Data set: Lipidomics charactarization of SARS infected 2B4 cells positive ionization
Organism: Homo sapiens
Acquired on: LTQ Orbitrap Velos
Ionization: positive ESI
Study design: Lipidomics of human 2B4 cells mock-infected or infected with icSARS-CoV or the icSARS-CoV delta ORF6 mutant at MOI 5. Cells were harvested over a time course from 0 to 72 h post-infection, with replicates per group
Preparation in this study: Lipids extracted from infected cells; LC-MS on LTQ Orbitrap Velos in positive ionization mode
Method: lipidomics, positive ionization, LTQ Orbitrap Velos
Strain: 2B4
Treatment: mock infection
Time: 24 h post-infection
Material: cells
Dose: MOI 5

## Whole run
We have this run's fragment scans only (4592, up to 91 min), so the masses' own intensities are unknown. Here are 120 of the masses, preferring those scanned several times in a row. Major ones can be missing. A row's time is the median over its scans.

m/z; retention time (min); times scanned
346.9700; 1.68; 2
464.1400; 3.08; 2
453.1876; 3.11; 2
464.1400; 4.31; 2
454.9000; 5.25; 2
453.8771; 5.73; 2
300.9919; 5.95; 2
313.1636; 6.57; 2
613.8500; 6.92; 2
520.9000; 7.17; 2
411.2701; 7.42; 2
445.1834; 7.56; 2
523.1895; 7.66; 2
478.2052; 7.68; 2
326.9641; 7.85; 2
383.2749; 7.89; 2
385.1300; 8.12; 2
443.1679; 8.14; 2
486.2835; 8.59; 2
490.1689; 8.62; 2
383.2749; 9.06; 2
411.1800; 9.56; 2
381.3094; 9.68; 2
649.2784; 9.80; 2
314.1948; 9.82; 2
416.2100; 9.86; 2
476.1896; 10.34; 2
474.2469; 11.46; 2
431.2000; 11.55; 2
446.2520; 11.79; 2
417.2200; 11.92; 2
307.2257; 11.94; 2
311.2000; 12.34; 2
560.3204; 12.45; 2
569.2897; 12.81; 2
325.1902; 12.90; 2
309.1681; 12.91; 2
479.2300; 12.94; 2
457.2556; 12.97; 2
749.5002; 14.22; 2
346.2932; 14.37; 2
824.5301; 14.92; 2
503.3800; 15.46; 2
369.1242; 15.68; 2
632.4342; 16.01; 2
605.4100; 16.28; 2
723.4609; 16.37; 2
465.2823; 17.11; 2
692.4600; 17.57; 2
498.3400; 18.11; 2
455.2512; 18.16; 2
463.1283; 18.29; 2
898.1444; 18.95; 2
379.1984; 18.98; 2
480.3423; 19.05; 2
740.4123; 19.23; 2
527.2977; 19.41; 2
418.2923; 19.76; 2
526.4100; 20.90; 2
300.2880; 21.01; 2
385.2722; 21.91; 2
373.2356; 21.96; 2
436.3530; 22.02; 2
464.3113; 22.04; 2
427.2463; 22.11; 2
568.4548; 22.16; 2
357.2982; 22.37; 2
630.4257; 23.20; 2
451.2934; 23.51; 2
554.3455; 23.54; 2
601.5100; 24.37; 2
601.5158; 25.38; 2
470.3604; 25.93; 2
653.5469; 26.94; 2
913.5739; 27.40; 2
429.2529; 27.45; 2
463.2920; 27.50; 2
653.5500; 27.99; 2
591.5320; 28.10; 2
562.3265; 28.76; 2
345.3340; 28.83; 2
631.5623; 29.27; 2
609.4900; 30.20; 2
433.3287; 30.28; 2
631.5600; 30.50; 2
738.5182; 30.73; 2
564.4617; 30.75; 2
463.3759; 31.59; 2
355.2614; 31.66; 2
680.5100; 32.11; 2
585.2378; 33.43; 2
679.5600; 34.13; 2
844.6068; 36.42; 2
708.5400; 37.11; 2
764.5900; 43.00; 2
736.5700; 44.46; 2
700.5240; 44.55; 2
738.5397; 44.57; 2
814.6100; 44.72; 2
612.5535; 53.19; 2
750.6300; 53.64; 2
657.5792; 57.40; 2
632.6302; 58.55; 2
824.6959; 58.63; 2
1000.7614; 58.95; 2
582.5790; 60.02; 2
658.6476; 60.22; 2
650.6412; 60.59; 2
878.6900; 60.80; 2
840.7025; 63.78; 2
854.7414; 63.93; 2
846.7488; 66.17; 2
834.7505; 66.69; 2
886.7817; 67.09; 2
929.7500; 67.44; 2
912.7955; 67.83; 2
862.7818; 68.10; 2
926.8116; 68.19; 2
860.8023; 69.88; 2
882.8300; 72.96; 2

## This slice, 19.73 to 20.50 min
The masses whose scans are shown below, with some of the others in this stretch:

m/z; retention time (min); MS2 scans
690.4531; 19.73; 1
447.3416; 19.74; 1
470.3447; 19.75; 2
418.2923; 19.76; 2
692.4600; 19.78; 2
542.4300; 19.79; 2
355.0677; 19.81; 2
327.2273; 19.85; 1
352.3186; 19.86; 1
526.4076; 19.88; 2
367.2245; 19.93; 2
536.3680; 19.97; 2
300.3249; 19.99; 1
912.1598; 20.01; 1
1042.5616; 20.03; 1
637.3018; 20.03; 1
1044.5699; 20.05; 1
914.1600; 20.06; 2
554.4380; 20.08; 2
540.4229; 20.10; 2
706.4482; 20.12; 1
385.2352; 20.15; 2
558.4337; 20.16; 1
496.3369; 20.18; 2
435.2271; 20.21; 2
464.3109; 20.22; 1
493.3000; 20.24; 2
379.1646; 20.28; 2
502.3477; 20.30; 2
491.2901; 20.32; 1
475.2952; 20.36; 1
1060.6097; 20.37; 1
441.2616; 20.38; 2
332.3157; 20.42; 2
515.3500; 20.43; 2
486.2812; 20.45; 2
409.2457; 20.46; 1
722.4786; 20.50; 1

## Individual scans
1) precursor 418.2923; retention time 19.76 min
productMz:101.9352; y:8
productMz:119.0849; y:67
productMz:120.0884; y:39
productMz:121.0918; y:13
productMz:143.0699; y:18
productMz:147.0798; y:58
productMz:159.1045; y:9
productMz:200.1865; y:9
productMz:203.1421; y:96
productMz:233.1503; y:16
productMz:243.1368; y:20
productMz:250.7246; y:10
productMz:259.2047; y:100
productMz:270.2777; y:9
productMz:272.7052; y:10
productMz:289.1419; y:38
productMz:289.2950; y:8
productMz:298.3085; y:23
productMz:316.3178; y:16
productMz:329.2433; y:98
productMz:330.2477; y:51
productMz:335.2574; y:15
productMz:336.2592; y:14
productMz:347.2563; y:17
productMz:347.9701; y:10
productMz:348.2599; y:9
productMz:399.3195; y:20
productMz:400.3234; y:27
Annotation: Ion formula probably C25H40NO4+. A better scan would help confirm this. (p = 0.82).
Peak assignments:
m/z 347.2563 C22H35O3+ (loss of C3H5NO)
m/z 335.2574 C21H35O3+ (loss of C4H5NO)
m/z 289.1419 C17H21O4+
m/z 270.2777 C17H36NO+
m/z 259.2047 C18H27O+
m/z 243.1368 C16H19O2+
m/z 203.1421 C14H19O+
m/z 147.0798 C10H11O+
m/z 143.0699 C7H11O3+
m/z 119.0849 C9H11+
Possible structures for C25H36O4 [M+NH4]+ (probability):
Lenabasum, CCCCCCC(C)(C)c1cc(O)c2c(c1)OC(C)(C)C1CC=C(C(=O)O)CC21, p=32%
none of these, p=68%

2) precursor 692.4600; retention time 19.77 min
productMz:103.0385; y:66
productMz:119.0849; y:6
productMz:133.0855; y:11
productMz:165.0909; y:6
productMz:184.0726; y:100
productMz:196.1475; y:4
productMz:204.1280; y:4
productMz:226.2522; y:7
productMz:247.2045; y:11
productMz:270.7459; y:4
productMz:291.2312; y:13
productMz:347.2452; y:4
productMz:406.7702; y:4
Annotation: The ion is best explained as C39H67NO7P+.
Peak assignments:
m/z 291.2312 C19H31O2+
m/z 247.2045 C17H27O+
m/z 226.2522 C15H32N+
m/z 184.0726 C5H15NO4P+
m/z 165.0909 C10H13O2+
m/z 119.0849 C9H11+
m/z 103.0385 C4H7O3+

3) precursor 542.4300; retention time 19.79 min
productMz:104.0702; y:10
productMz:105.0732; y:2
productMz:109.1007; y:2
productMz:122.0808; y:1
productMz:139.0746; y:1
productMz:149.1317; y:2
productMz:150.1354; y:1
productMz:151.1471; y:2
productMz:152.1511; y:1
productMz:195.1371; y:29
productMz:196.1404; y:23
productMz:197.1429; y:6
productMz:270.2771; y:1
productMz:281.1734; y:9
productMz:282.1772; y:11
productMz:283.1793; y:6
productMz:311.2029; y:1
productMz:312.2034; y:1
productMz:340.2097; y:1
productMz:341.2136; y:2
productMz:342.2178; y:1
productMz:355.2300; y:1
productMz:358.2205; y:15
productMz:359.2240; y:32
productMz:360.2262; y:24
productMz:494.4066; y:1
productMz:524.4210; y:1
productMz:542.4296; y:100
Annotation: Fragments with one fitting formula: 151.1471 C11H19+, 149.1317 C11H17+, 109.1007 C8H13+, 104.0702 C4H10NO2+. No formula scored well. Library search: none.

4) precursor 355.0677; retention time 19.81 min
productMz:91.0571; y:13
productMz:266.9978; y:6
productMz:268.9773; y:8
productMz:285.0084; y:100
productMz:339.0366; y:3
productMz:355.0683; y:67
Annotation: Reads as siloxane background ion. (p = 0.95)

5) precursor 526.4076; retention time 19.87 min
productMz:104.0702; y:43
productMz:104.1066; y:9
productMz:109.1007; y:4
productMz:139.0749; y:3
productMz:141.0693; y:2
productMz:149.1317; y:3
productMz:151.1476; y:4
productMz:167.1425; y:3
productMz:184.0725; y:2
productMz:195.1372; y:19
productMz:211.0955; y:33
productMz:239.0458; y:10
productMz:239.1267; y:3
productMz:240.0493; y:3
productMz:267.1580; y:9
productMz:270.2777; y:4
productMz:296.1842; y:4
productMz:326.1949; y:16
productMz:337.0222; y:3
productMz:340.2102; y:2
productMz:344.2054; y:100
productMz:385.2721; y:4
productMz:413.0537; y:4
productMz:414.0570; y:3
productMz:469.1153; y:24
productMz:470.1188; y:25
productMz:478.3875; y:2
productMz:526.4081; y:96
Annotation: Candidate ion formulas, none certain: C30H56NO6+ 0.85. If right, neutral C30H55NO6, [M+H]+. Assuming C30H56NO6+: assigned ions: 344.2054 C17H30NO6+, 326.1949 C17H28NO5+, 267.1580 C15H23O4+, 211.0955 C11H15O4+, 195.1372 C12H19O2+, 151.1476 C11H19+, 109.1007 C8H13+, 104.1066 C5H14NO+, 104.0702 C4H10NO2+. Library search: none.

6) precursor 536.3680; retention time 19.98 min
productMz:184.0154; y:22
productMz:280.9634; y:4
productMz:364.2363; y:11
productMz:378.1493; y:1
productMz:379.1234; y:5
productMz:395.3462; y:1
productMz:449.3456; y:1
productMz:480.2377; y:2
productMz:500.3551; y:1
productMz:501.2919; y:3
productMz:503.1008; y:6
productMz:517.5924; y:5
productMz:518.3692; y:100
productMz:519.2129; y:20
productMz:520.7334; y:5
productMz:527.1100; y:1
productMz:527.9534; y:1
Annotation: The ion is C27H55NO7P+. A better scan would help confirm this. Some main peaks are unassigned, so the spectrum may be mixed.

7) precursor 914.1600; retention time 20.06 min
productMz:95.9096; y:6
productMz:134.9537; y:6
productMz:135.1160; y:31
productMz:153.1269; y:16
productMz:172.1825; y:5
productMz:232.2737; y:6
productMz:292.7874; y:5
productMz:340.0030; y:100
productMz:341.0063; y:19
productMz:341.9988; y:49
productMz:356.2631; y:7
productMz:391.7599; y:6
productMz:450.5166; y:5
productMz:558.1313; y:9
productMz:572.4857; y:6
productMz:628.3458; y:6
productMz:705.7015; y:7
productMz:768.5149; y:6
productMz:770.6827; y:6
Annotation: Fragments with one fitting formula: 153.1269 C10H17O+, 135.1160 C10H15+. No formula scored well. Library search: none.

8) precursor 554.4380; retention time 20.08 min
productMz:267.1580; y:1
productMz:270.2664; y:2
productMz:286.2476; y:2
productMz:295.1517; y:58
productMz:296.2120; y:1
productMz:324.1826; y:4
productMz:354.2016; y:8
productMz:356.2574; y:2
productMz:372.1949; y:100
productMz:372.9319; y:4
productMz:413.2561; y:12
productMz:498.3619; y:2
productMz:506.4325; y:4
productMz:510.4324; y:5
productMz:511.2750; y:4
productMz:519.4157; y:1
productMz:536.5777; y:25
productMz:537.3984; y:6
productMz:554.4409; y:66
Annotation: The ion is C32H60NO6+. A better scan would help confirm this. Some main peaks are unassigned, so the spectrum may be mixed.

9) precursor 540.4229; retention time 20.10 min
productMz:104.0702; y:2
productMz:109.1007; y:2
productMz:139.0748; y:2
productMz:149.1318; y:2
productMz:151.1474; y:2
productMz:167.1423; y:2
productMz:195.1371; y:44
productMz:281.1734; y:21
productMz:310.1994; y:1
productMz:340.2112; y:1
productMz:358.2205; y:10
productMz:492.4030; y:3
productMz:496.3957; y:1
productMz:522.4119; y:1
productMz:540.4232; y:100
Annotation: Ion formula probably C31H58NO6+. (p = 0.67).
Peak assignments:
m/z 540.4232 C31H58NO6+ (precursor)
m/z 492.4030 C30H54NO4+ (loss of CH4O2)
m/z 358.2205 C18H32NO6+
m/z 281.1734 C16H25O4+
m/z 195.1371 C12H19O2+
m/z 151.1474 C11H19+
m/z 149.1318 C11H17+
m/z 139.0748 C8H11O2+
m/z 109.1007 C8H13+
m/z 104.0702 C4H10NO2+

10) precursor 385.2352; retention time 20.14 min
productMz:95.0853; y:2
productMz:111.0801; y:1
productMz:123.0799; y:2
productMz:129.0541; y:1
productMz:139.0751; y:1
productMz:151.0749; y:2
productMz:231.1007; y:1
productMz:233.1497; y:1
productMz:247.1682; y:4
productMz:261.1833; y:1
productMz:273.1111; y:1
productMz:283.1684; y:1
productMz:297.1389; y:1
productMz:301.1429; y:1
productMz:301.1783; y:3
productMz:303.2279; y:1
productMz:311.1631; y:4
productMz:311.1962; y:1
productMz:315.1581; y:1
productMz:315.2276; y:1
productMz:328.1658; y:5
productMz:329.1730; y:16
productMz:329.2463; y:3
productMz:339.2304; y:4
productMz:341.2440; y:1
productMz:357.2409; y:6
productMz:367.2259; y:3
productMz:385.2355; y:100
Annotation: The ion is C24H33O4+. (p = 0.98).
Peak assignments:
m/z 385.2355 C24H33O4+ (precursor)
m/z 367.2259 C24H31O3+ (loss of H2O)
m/z 357.2409 C23H33O3+ (loss of CO)
m/z 339.2304 C23H31O2+ (loss of CH2O2)
m/z 329.2463 C22H33O2+ (loss of C2O2)
m/z 329.1730 C20H25O4+ (loss of C4H8)
m/z 328.1658 C20H24O4+•
m/z 315.1581 C19H23O4+ (loss of C5H10)
m/z 311.1631 C20H23O3+ (loss of C4H10O)
m/z 301.1783 C19H25O3+ (loss of C5H8O)
m/z 301.1429 C18H21O4+ (loss of C6H12)
m/z 283.1684 C19H23O2+
m/z 273.1111 C16H17O4+
m/z 261.1833 C17H25O2+
m/z 247.1682 C16H23O2+
m/z 231.1007 C14H15O3+
m/z 151.0749 C9H11O2+
m/z 139.0751 C8H11O2+
m/z 129.0541 C6H9O3+
m/z 123.0799 C8H11O+
m/z 111.0801 C7H11O+
m/z 95.0853 C7H11+

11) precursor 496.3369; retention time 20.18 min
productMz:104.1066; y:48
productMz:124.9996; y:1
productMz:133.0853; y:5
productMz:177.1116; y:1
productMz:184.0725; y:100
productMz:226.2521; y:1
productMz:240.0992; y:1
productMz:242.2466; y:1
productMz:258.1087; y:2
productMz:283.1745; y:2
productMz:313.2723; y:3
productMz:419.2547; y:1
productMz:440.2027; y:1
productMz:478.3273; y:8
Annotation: lysophosphatidylcholine; LPC 16:0; C24H50NO7P; [M+H]+.
Peak assignments:
m/z 478.3273 C24H49NO6P+ (loss of H2O)
m/z 184.0725 C5H15NO4P+
m/z 104.1066 C5H14NO+

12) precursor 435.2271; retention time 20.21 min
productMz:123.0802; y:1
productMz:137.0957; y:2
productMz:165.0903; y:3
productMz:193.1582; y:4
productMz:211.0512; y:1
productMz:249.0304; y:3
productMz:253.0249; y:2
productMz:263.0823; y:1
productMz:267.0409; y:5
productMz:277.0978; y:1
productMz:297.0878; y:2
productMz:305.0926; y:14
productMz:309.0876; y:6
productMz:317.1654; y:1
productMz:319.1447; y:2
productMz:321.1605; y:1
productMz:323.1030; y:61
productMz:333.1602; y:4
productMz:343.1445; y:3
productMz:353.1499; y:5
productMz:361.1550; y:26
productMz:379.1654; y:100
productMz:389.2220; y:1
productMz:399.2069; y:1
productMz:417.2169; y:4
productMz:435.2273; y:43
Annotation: Losses from the precursor: C4H8 to 379.1654. Candidate ion formulas, none certain: C24H36O5P+ 0.48. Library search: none.

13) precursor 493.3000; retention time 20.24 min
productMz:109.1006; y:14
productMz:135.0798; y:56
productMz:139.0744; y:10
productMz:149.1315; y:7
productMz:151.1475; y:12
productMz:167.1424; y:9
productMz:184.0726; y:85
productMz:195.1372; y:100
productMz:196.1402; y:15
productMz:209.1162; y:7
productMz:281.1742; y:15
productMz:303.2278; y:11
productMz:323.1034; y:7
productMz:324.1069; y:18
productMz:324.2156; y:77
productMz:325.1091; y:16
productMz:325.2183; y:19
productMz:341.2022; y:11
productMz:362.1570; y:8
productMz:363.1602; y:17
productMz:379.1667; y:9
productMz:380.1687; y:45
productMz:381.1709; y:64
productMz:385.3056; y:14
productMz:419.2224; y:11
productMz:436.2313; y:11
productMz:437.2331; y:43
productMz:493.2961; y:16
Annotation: Fragments with one fitting formula: 167.1424 C11H19O+, 151.1475 C11H19+, 149.1315 C11H17+, 135.0798 C9H11O+, 109.1006 C8H13+. No formula scored well. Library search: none.

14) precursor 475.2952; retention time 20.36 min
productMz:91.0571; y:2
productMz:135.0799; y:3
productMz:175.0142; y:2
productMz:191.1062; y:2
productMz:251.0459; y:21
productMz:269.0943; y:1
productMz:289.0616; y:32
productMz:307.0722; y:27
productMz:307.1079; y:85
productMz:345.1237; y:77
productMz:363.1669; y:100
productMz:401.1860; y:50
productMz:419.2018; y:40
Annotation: Ion formula probably C28H44O4P+. Some main peaks are unassigned, so the spectrum may be mixed.

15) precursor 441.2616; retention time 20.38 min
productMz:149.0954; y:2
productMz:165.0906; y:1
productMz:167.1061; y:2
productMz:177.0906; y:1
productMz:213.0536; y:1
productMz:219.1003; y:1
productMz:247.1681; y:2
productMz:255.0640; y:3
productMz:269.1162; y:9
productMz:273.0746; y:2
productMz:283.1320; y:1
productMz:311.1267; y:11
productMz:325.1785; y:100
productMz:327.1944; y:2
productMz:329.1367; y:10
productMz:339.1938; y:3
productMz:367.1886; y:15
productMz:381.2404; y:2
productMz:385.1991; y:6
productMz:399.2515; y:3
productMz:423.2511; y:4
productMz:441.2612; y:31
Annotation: The ion is C27H37O5+. (p = 0.98).
Peak assignments:
m/z 441.2612 C27H37O5+ (precursor)
m/z 423.2511 C27H35O4+ (loss of H2O)
m/z 385.1991 C23H29O5+ (loss of C4H8)
m/z 367.1886 C23H27O4+ (loss of C4H10O)
m/z 329.1367 C19H21O5+
m/z 325.1785 C21H25O3+
m/z 311.1267 C19H19O4+
m/z 269.1162 C17H17O3+

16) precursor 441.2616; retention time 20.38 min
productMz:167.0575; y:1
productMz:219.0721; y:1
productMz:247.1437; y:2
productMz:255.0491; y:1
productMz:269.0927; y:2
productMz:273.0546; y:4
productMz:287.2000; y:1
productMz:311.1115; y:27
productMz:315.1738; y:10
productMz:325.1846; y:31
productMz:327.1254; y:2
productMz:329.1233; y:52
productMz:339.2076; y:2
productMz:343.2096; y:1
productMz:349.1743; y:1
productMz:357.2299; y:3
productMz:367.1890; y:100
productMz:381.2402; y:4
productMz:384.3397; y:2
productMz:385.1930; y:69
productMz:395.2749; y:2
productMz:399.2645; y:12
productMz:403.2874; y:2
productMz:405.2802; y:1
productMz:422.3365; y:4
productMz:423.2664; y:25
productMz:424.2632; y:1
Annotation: The ion is C27H37O5+. A better scan would help confirm this. Some main peaks are unassigned, so the spectrum may be mixed.

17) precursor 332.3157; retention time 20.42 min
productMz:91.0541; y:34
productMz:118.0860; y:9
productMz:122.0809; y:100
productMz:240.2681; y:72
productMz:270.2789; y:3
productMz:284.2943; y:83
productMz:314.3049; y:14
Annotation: Losses from the precursor: H2O to 314.3049. Candidate ion formulas, none certain: C19H42NO3+ 0.79. Assuming C19H42NO3+: fragment formulas: 314.3049 C19H40NO2+, 284.2943 C18H38NO+, 240.2681 C16H34N+, 122.0809 C4H12NO3+, 118.0860 C5H12NO2+, 91.0541 C7H7+. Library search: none.

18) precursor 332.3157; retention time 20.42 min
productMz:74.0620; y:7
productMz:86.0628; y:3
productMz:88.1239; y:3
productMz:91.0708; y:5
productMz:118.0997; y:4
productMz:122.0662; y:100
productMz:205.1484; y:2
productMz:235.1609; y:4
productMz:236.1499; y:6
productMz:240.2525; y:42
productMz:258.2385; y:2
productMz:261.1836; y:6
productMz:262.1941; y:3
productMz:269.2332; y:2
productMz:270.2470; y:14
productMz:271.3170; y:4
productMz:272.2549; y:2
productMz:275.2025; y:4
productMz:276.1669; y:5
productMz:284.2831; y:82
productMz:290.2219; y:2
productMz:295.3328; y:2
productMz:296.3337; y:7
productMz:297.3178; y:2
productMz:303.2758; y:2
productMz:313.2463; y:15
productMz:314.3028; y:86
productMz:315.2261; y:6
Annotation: Ion formula probably C19H42NO3+. A better scan would help confirm this.

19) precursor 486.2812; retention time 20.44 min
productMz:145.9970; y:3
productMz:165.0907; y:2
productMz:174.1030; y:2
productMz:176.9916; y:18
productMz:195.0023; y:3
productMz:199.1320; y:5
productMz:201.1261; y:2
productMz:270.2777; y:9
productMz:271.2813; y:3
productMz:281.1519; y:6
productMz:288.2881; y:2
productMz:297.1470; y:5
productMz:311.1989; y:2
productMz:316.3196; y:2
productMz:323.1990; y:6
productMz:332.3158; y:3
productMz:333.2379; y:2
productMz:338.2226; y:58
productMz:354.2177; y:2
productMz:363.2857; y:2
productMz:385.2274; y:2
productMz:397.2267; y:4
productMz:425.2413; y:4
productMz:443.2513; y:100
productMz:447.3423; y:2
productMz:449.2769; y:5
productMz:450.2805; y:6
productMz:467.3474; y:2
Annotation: Ion formula probably C28H40NO6+. A better scan would help confirm this. Some main peaks are unassigned, so the spectrum may be mixed.

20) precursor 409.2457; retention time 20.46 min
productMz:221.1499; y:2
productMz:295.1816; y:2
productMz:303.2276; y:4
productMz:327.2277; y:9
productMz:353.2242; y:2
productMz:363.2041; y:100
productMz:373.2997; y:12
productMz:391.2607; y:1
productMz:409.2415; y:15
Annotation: Ion formula probably C25H33N2O3+. A better scan would help confirm this. (p = 0.71).
Peak assignments:
m/z 363.2041 C23H27N2O2+ (loss of C2H6O)

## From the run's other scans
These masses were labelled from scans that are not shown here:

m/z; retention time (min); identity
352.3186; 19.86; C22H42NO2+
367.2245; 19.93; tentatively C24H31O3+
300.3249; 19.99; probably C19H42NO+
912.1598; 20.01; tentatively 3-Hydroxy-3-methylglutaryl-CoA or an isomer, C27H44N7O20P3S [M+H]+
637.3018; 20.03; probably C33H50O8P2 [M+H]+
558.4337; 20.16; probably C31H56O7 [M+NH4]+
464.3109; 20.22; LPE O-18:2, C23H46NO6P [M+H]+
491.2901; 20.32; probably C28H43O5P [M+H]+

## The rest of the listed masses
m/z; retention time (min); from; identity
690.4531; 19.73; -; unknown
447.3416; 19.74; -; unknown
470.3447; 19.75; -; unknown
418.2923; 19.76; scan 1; tentatively C25H40NO4+
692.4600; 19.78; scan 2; C39H67NO7P+
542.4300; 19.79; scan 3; unknown
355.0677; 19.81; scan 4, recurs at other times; probably a siloxane background ion (perhaps background, or a peak's tail)
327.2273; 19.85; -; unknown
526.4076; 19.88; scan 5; unknown
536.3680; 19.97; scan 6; probably C27H55NO7P+ (the spectrum may be mixed)
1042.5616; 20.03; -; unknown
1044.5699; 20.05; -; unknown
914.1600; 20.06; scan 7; unknown
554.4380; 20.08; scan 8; probably C32H60NO6+ (the spectrum may be mixed)
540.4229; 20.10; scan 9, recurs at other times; tentatively C31H58NO6+ (perhaps background, or a peak's tail)
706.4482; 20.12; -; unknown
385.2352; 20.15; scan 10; C24H33O4+
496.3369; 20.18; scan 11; LPC 16:0, C24H50NO7P [M+H]+
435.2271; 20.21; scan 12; unknown
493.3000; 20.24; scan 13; unknown
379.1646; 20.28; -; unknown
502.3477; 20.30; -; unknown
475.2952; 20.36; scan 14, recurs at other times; tentatively C28H44O4P+ (the spectrum may be mixed) (perhaps background, or a peak's tail)
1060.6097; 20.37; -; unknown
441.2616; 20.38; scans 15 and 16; C27H37O5+
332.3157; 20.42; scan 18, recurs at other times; tentatively C19H42NO3+ (perhaps background, or a peak's tail)
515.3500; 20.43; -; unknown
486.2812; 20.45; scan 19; tentatively C28H40NO6+ (the spectrum may be mixed)
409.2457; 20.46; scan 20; tentatively C25H33N2O3+
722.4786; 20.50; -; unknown